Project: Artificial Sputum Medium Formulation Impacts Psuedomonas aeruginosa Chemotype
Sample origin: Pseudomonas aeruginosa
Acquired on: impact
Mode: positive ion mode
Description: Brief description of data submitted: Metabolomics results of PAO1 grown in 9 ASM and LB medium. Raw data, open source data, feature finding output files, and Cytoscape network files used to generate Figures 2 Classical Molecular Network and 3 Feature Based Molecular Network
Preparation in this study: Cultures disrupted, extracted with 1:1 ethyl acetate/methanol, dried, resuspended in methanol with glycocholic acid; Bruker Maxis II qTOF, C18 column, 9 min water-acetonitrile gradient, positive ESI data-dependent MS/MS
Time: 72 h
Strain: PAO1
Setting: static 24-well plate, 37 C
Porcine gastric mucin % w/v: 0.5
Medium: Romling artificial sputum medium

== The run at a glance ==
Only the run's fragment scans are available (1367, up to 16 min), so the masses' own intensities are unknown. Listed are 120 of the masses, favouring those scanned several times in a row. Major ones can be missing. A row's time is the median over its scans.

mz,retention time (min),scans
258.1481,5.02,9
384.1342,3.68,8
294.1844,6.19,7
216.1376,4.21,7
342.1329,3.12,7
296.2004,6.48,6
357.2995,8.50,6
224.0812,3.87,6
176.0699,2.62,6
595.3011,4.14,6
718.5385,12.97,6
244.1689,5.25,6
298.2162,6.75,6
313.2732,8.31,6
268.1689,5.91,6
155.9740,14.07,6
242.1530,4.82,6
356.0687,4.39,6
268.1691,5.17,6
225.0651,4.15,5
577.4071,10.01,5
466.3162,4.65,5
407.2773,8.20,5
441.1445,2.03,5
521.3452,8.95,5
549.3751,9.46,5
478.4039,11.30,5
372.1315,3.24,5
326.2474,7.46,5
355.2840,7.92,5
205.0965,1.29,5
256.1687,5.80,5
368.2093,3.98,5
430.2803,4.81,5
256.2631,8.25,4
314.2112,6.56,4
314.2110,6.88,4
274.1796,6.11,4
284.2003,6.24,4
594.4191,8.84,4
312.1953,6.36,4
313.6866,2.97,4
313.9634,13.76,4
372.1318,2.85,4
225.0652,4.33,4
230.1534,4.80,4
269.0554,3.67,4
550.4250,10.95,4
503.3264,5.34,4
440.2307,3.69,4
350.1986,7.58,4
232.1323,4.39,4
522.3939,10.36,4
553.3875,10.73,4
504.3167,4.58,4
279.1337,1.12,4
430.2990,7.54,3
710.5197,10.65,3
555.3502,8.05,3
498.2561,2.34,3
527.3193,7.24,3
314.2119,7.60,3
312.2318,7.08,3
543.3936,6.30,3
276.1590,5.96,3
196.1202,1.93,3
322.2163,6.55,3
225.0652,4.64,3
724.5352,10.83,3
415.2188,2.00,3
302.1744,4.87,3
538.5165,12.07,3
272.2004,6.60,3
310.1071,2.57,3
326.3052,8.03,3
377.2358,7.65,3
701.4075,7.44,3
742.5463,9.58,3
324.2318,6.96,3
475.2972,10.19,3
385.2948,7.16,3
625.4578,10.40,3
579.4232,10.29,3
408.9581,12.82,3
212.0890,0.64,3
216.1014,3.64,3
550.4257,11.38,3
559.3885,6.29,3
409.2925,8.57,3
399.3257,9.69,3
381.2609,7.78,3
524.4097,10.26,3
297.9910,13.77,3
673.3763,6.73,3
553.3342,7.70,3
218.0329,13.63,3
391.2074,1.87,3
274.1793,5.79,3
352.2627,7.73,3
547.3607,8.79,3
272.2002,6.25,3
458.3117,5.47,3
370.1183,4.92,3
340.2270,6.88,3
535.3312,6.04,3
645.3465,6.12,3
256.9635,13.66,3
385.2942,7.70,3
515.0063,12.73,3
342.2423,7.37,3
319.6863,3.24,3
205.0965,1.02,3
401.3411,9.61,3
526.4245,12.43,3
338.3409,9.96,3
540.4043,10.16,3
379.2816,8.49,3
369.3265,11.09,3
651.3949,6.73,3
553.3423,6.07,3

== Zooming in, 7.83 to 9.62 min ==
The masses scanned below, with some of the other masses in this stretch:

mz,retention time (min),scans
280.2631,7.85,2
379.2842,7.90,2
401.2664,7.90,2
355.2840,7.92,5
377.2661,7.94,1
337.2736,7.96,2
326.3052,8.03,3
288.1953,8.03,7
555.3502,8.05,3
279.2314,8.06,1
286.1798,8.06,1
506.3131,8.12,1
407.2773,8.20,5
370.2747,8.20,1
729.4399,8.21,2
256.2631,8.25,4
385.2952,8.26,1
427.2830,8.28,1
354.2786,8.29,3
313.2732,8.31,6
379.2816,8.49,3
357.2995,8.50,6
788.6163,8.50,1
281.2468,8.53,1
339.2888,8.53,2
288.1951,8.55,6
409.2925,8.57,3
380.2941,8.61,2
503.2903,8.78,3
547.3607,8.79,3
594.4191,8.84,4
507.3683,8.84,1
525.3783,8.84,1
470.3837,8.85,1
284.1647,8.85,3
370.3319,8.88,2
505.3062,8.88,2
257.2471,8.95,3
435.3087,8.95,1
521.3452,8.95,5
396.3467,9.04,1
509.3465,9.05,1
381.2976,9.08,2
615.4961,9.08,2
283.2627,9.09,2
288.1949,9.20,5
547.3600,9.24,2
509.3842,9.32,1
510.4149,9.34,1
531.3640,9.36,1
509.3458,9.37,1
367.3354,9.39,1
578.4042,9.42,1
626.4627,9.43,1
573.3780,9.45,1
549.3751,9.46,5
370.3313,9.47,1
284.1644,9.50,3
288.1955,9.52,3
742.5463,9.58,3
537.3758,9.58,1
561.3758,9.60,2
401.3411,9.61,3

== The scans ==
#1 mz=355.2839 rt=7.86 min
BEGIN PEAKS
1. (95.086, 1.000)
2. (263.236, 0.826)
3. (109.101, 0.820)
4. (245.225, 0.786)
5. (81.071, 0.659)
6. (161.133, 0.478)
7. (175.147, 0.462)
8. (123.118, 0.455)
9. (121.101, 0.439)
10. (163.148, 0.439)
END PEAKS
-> MG 18:2, C21H38O4, [M+H]+ (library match). Compound class: monoacylglycerol.
Peaks: 263.236 = C18H31O+ (C3H8O3 lost); 245.225 = C18H29+; 175.147 = C13H19+; 163.148 = C12H19+; 123.118 = C9H15+; 121.101 = C9H13+; 109.101 = C8H13+; 95.086 = C7H11+

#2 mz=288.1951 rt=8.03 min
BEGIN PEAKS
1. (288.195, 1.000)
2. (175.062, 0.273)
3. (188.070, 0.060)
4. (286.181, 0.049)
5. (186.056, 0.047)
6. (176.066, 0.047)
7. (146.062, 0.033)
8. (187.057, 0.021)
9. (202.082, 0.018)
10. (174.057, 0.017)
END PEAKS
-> The ion is C18H26NO2+. Confidence 1.00. Likely class: Quinolines and derivatives.
Peaks: 288.195 = C18H26NO2+ precursor; 188.070 = C11H10NO2+; 175.062 = C10H9NO2+•

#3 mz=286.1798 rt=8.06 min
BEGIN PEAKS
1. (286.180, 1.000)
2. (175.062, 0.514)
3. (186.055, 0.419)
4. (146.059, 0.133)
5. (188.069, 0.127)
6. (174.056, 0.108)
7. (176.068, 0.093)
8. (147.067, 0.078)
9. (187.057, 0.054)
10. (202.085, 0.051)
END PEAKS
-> Likely formula C18H23NO2 ([M+H]+, ion C18H24NO2+). Confidence 0.95. Likely class: Quinolines and derivatives.
Peaks: 286.180 = C18H24NO2+ precursor; 202.085 = C12H12NO2+ (C6H12 lost); 188.069 = C11H10NO2+ (C7H14 lost); 186.055 = C11H8NO2+; 175.062 = C10H9NO2+•; 146.059 = C9H8NO+

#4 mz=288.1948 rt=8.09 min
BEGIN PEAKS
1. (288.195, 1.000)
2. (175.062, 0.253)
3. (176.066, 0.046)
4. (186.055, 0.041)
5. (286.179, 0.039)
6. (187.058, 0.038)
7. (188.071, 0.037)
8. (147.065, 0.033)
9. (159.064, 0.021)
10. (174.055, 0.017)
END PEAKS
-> The ion is C18H26NO2+. Confidence 1.00. Likely class: Quinolines and derivatives.
Peaks: 288.195 = C18H26NO2+ precursor; 188.071 = C11H10NO2+; 175.062 = C10H9NO2+•; 174.055 = C10H8NO2+

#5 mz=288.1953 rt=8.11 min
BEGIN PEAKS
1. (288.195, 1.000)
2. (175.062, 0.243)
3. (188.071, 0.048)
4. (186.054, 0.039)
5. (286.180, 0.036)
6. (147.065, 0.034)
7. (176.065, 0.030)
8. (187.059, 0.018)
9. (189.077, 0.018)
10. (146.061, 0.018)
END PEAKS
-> The ion is C18H26NO2+. Confidence 1.00. Likely class: Quinolines and derivatives.
Peaks: 288.195 = C18H26NO2+ precursor; 188.071 = C11H10NO2+; 175.062 = C10H9NO2+•

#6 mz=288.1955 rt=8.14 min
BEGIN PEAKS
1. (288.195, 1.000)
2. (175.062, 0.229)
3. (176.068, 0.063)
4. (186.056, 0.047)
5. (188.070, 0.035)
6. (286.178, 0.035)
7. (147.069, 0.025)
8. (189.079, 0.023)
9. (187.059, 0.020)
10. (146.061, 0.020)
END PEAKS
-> The ion is C18H26NO2+. Confidence 1.00. Likely class: Quinolines and derivatives.
Peaks: 288.195 = C18H26NO2+ precursor; 189.079 = C11H11NO2+•; 188.070 = C11H10NO2+; 175.062 = C10H9NO2+•

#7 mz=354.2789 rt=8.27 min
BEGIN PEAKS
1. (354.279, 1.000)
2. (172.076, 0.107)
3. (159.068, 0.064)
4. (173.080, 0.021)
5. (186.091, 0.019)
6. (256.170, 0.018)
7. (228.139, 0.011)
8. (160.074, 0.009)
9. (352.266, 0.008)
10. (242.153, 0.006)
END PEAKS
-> Likely formula C24H35NO ([M+H]+, ion C24H36NO+). Confidence 0.98. Likely class: Quinolines and derivatives.
Possible structures for C24H35NO [M+H]+ (probability): CCCCCCCCC=CCCCCCc1cc(=O)c2ccccc2[nH]1 (in silico), p=0.12; not listed, p=0.88
Peaks: 354.279 = C24H36NO+ precursor; 256.170 = C17H22NO+ (C7H14 lost); 242.153 = C16H20NO+; 228.139 = C15H18NO+; 186.091 = C12H12NO+; 172.076 = C11H10NO+; 159.068 = C10H9NO+•

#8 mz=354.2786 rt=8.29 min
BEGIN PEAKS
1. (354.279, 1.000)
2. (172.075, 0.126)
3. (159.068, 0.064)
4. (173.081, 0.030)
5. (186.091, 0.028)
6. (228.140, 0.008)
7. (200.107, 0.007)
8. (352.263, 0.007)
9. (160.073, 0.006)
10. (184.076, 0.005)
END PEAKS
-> Likely formula C24H35NO ([M+H]+, ion C24H36NO+). Confidence 0.99. Likely class: Quinolines and derivatives.
Possible structures for C24H35NO [M+H]+ (probability): CCCCCCCCC=CCCCCCc1cc(=O)c2ccccc2[nH]1 (in silico), p=0.12; not listed, p=0.88
Peaks: 354.279 = C24H36NO+ precursor; 200.107 = C13H14NO+; 186.091 = C12H12NO+; 184.076 = C12H10NO+; 172.075 = C11H10NO+; 159.068 = C10H9NO+•

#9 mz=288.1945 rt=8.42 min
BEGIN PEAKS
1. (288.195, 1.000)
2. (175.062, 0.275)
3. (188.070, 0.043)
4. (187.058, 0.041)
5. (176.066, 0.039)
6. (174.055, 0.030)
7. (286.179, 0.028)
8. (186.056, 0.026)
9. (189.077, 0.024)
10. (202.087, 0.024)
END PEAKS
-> The ion is C18H26NO2+. Confidence 1.00. Likely class: Quinolines and derivatives.
Peaks: 288.195 = C18H26NO2+ precursor; 188.070 = C11H10NO2+; 175.062 = C10H9NO2+•; 174.055 = C10H8NO2+

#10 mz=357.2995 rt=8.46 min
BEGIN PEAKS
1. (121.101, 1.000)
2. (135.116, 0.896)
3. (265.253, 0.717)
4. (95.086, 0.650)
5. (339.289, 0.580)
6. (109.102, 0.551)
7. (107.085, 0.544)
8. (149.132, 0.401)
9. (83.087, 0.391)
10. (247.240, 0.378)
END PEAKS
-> MG 18:1, C21H40O4, [M+H]+ (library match). Double-bond position and branching are not determined. Belongs to monoacylglycerol.
Peaks: 339.289 = C21H39O3+ (H2O lost); 265.253 = C18H33O+ (C3H8O3 lost); 149.132 = C11H17+; 135.116 = C10H15+; 121.101 = C9H13+; 109.102 = C8H13+; 107.085 = C8H11+; 95.086 = C7H11+

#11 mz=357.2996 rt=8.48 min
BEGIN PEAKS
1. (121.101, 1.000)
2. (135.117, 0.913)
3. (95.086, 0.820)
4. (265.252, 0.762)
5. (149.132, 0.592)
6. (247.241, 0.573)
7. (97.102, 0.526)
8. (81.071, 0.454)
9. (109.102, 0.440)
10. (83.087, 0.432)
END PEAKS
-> Lipid MG 18:1 (C21H40O4, [M+H]+), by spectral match. (monoacylglycerol).
Peaks: 265.252 = C18H33O+ (C3H8O3 lost); 247.241 = C18H31+; 149.132 = C11H17+; 135.117 = C10H15+; 121.101 = C9H13+; 109.102 = C8H13+; 97.102 = C7H13+; 95.086 = C7H11+; 81.071 = C6H9+

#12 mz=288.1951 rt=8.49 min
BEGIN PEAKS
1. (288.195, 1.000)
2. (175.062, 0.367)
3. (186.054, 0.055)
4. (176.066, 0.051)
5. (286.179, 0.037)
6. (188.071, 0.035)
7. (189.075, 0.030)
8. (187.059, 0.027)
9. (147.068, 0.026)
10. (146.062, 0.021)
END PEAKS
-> The ion is C18H26NO2+. Confidence 1.00. Likely class: Quinolines and derivatives.
Peaks: 288.195 = C18H26NO2+ precursor; 188.071 = C11H10NO2+; 175.062 = C10H9NO2+•

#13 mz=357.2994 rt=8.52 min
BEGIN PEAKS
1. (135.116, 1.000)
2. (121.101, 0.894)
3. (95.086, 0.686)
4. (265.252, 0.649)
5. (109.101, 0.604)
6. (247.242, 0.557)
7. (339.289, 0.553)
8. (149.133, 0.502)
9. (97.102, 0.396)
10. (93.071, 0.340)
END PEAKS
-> [M+H]+ of MG 18:1, C21H40O4; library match, given at the level the spectrum supports. Double-bond position and branching are not determined. Class: monoacylglycerol.
Peaks: 339.289 = C21H39O3+ (H2O lost); 265.252 = C18H33O+ (C3H8O3 lost); 247.242 = C18H31+; 149.133 = C11H17+; 135.116 = C10H15+; 121.101 = C9H13+; 109.101 = C8H13+; 97.102 = C7H13+; 95.086 = C7H11+; 93.071 = C7H9+

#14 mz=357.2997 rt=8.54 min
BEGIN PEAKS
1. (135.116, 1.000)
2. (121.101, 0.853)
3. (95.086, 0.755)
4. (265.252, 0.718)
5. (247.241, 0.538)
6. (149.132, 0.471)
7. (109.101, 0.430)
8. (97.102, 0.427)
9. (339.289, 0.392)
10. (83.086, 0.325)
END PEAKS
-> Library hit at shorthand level: MG 18:1 | C21H40O4 | [M+H]+. Belongs to monoacylglycerol.
Peaks: 339.289 = C21H39O3+ (H2O lost); 265.252 = C18H33O+ (C3H8O3 lost); 247.241 = C18H31+; 149.132 = C11H17+; 135.116 = C10H15+; 121.101 = C9H13+; 109.101 = C8H13+; 97.102 = C7H13+; 95.086 = C7H11+; 83.086 = C6H11+

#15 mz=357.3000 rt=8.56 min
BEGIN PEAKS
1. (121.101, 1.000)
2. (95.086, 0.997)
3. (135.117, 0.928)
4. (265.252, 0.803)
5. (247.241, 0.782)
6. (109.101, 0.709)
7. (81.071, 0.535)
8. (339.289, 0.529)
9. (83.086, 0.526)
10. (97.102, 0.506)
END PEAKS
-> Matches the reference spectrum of MG 18:1: C21H40O4, ion [M+H]+. (monoacylglycerol).
Peaks: 339.289 = C21H39O3+ (H2O lost); 265.252 = C18H33O+ (C3H8O3 lost); 247.241 = C18H31+; 135.117 = C10H15+; 121.101 = C9H13+; 109.101 = C8H13+; 97.102 = C7H13+; 83.086 = C6H11+

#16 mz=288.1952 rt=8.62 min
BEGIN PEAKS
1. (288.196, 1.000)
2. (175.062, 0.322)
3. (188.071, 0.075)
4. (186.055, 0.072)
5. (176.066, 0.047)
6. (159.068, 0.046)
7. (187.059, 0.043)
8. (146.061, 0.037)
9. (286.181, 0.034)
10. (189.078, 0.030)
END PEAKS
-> The ion is C18H26NO2+. Confidence 1.00. Likely class: Quinolines and derivatives.
Peaks: 288.196 = C18H26NO2+ precursor; 188.071 = C11H10NO2+; 175.062 = C10H9NO2+•; 159.068 = C10H9NO+•

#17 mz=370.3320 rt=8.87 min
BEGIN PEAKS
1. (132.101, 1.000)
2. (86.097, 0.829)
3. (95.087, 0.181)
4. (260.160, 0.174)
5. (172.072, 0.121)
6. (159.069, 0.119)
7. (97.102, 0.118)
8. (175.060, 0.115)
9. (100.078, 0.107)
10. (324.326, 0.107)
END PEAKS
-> The ion is C22H44NO3+. Confidence 0.98.
Peaks: 324.326 = C21H42NO+ (CH2O2 lost); 132.101 = C6H14NO2+; 97.102 = C7H13+; 86.097 = C5H12N+

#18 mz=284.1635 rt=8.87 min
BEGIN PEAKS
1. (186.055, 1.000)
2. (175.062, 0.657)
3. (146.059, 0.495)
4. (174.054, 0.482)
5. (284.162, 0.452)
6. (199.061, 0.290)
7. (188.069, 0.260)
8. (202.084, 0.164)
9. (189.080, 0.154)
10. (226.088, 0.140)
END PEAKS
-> Best ion formula, uncertain: C18H22NO2+. The call may need more than this one scan. Confidence 0.62.
Peaks: 284.162 = C18H22NO2+ precursor; 186.055 = C11H8NO2+ (C7H14 lost); 175.062 = C10H9NO2+•; 174.054 = C10H8NO2+

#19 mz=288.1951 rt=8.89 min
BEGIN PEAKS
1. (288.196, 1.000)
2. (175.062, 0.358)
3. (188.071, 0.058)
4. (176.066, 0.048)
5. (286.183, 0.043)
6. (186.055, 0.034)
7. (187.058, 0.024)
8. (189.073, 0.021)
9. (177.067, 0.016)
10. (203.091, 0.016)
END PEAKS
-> The ion is C18H26NO2+. This scan alone may not settle the call. Confidence 0.93.
Peaks: 288.196 = C18H26NO2+ precursor; 188.071 = C11H10NO2+; 175.062 = C10H9NO2+•

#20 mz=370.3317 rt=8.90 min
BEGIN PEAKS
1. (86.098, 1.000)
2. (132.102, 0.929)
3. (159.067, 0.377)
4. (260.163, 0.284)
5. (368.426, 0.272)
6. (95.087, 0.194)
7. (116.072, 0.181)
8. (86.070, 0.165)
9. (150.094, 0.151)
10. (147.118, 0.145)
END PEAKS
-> The ion is C22H44NO3+.

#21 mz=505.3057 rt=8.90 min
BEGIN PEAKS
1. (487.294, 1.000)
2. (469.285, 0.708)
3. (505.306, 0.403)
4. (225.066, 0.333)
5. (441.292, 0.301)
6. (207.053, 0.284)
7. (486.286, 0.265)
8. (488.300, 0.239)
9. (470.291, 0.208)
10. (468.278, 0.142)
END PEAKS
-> Neutral losses: H2O to 487.294, 2 H2O to 469.285, CH2O2 + H2O to 441.292. Candidate ion formulas, none certain: C31H41N2O4+, score 0.54. If right, neutral C31H40N2O4, [M+H]+. Under C31H41N2O4+: fragments: 487.294 C31H39N2O3+, 469.285 C31H37N2O2+, 441.292 C30H37N2O+, 225.066 C13H9N2O2+.

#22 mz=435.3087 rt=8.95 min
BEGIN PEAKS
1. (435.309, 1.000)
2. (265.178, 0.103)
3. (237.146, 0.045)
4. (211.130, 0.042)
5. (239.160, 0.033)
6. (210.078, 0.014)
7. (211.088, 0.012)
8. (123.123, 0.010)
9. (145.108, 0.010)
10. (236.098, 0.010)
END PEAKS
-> Candidate ion formulas, none certain: C24H44NaO5+, score 0.15.

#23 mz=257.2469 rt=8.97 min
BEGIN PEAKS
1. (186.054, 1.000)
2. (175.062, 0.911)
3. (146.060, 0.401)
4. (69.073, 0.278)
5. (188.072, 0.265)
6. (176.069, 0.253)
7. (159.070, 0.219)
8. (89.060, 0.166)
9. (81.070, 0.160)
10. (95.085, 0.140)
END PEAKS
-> Best ion formula, uncertain: C16H33O2+. Much of the strong signal is not assigned to this ion.

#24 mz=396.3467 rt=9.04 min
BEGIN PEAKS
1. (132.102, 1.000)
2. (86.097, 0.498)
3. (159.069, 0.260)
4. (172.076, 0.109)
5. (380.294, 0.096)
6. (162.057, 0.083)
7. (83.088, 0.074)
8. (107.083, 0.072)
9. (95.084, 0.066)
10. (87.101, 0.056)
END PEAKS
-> Likely the lipid FA 18:1 amide of leucine (C24H45NO3, [M+H]+). Confidence 0.73.
Peaks: 132.102 = C6H14NO2+; 86.097 = C5H12N+

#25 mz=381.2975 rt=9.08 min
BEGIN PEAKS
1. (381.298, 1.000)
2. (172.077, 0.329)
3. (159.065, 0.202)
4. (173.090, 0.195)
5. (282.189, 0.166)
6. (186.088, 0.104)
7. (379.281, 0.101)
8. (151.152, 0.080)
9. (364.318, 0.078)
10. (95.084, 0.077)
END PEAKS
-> Not annotated.

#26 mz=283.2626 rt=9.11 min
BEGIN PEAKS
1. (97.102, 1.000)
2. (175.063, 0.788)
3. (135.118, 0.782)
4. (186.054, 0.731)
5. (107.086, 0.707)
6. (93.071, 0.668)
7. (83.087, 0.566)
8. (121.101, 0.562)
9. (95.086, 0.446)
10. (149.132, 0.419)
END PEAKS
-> The ion is C18H35O2+.

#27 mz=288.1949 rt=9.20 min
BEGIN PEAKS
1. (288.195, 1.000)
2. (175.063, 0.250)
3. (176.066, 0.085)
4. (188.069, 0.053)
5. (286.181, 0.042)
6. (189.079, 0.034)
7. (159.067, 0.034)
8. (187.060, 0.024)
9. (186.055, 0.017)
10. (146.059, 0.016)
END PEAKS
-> The ion is C18H26NO2+. Confidence 1.00. Likely class: Quinolines and derivatives.
Peaks: 288.195 = C18H26NO2+ precursor; 189.079 = C11H11NO2+•; 175.063 = C10H9NO2+•; 159.067 = C10H9NO+•; 146.059 = C9H8NO+

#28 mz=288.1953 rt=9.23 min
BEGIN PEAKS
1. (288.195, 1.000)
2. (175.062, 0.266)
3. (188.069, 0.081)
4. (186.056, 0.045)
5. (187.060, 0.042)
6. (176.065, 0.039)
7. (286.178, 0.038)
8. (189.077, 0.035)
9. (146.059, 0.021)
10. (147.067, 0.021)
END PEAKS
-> The ion is C18H26NO2+. Confidence 1.00. Likely class: Quinolines and derivatives.
Peaks: 288.195 = C18H26NO2+ precursor; 189.077 = C11H11NO2+•; 188.069 = C11H10NO2+; 175.062 = C10H9NO2+•

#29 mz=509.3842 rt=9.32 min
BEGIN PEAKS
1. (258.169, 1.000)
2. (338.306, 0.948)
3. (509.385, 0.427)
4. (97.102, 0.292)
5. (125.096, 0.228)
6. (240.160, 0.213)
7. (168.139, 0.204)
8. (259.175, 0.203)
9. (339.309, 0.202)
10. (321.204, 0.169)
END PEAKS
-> Best ion formula, uncertain: C30H53O6+. Another ion of the same compound would help confirm this.

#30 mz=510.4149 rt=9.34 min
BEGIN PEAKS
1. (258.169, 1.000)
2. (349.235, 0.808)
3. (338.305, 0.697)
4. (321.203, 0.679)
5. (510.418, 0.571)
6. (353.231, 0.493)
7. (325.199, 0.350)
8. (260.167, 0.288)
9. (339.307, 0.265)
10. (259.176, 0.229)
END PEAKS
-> Candidate ion formulas, none certain: C30H56NO5+, score 0.50.

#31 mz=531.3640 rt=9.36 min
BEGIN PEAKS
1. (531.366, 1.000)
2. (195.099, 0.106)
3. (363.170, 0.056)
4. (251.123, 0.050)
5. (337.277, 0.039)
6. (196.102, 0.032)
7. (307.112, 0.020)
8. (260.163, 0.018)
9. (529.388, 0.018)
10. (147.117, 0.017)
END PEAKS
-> Best ion formula, uncertain: C30H52NaO6+.

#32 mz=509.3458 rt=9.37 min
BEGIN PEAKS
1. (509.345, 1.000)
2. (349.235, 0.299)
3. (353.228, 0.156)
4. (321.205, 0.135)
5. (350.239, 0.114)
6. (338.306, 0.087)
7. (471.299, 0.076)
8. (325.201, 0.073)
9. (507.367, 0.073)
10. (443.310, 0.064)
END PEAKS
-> No confident match or formula.

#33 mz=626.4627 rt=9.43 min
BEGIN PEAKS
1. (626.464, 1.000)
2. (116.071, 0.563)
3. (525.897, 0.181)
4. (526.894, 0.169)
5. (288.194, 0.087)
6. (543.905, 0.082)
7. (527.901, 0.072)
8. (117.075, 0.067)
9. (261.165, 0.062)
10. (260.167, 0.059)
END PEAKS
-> Small ions: 116.071 C5H10NO2+.

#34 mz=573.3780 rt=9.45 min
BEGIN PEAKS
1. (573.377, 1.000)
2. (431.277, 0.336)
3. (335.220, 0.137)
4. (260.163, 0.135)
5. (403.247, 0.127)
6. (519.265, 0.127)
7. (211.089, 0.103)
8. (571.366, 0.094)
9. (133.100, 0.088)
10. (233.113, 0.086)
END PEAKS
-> Not annotated.

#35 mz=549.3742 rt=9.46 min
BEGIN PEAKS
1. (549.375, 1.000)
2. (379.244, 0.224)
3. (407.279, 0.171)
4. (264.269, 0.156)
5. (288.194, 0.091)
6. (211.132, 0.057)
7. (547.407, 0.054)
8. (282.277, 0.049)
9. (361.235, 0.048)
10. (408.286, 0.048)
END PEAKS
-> Best ion formula, uncertain: C32H53O7+. This scan alone may not settle the call.

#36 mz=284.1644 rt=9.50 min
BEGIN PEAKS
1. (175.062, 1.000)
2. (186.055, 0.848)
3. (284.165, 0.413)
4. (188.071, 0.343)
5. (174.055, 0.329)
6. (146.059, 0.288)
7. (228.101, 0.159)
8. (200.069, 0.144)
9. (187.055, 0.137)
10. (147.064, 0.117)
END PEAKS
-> Neutral losses: C4H8 to 228.101. Candidate ion formulas, none certain: C18H22NO2+, score 0.82. If right, neutral C18H21NO2, [M+H]+. Under C18H22NO2+: fragment formulas: 228.101 C14H14NO2+, 200.069 C12H10NO2+, 188.071 C11H10NO2+, 186.055 C11H8NO2+, 174.055 C10H8NO2+.

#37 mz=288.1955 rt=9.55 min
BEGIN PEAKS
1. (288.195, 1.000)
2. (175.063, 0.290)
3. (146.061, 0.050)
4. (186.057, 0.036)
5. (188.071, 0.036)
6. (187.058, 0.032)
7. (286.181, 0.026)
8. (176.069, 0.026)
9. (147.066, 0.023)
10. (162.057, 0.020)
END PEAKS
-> The ion is C18H26NO2+. Confidence 1.00. Likely class: Quinolines and derivatives.
Peaks: 288.195 = C18H26NO2+ precursor; 188.071 = C11H10NO2+; 176.069 = C10H10NO2+; 175.063 = C10H9NO2+•; 146.061 = C9H8NO+

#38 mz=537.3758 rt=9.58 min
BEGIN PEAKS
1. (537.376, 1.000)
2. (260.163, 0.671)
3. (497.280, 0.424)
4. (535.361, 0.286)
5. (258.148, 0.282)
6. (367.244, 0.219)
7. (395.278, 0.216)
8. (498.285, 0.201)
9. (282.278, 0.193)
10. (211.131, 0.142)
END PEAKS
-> Not annotated.

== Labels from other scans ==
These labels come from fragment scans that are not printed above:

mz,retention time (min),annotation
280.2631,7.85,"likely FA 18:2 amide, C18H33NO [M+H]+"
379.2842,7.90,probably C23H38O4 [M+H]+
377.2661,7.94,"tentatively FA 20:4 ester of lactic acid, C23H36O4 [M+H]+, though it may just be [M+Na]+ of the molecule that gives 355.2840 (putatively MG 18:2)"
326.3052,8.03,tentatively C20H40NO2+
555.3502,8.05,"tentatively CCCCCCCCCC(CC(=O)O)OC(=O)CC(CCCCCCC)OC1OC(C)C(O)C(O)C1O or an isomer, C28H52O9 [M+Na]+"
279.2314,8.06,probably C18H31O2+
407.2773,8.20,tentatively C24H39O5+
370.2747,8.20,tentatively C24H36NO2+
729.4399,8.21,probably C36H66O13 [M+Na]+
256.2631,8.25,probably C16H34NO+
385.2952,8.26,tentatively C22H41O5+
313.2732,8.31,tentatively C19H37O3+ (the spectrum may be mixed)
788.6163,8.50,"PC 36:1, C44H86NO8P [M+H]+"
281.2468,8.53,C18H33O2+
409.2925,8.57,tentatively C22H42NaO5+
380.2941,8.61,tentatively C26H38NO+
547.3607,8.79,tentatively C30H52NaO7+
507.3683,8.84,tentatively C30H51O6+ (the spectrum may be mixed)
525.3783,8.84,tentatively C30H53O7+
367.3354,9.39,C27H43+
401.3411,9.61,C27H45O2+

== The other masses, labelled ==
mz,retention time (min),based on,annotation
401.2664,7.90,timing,probably [M+Na]+ of the molecule that gives 379.2842 (C23H38O4)
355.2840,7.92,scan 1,"putatively MG 18:2, C21H38O4 [M+H]+"
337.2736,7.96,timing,probably [M+H-H2O]+ of the molecule that gives 355.2840 (putatively MG 18:2)
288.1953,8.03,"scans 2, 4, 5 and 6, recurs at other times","C18H26NO2+ (perhaps background, or a peak's tail)"
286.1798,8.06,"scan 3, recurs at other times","probably C18H23NO2 [M+H]+ (perhaps background, or a peak's tail)"
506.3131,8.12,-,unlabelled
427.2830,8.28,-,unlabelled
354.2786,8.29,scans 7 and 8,probably C24H35NO [M+H]+
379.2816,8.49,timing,probably [M+Na]+ of the molecule that gives 357.2995 (putatively MG 18:1)
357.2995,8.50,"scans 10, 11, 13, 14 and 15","putatively MG 18:1, C21H40O4 [M+H]+"
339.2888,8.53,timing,probably [M+H-H2O]+ of the molecule that gives 357.2995 (putatively MG 18:1)
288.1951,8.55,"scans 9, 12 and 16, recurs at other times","C18H26NO2+ (perhaps background, or a peak's tail)"
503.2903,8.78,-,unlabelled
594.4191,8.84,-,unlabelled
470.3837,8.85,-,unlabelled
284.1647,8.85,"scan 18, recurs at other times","tentatively C18H22NO2+ (perhaps background, or a peak's tail)"
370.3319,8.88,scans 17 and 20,C22H44NO3+
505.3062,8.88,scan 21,unlabelled
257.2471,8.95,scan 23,tentatively C16H33O2+ (the spectrum may be mixed)
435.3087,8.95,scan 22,unlabelled
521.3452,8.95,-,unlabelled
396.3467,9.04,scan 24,"likely FA 18:1 amide of leucine, C24H45NO3 [M+H]+"
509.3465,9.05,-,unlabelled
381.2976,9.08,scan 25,unlabelled
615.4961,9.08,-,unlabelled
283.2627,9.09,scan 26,probably C18H35O2+
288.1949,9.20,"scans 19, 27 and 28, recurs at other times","probably C18H26NO2+ (perhaps background, or a peak's tail)"
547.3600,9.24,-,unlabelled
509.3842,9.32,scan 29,tentatively C30H53O6+
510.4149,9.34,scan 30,unlabelled
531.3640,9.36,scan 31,tentatively C30H52NaO6+
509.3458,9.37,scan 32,unlabelled
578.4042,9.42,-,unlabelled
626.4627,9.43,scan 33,unlabelled
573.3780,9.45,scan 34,unlabelled
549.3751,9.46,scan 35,tentatively C32H53O7+
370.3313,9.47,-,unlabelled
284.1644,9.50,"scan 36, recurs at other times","unlabelled (perhaps background, or a peak's tail)"
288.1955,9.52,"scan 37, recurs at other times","C18H26NO2+ (perhaps background, or a peak's tail)"
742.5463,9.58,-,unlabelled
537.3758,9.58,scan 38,unlabelled
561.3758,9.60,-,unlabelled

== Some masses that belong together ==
- At 7.90 min, 2 masses probably come from one molecule, C23H38O4: 379.2842 [M+H]+ and 401.2664 [M+Na]+.
- At 7.92 min, 2 masses probably come from one molecule, putatively MG 18:2 (C21H38O4): 355.2840 [M+H]+ and 337.2736 [M+H-H2O]+.
- At 8.50 min, 3 masses probably come from one molecule, putatively MG 18:1 (C21H40O4): 357.2995 [M+H]+, 379.2816 [M+Na]+ and 339.2888 [M+H-H2O]+.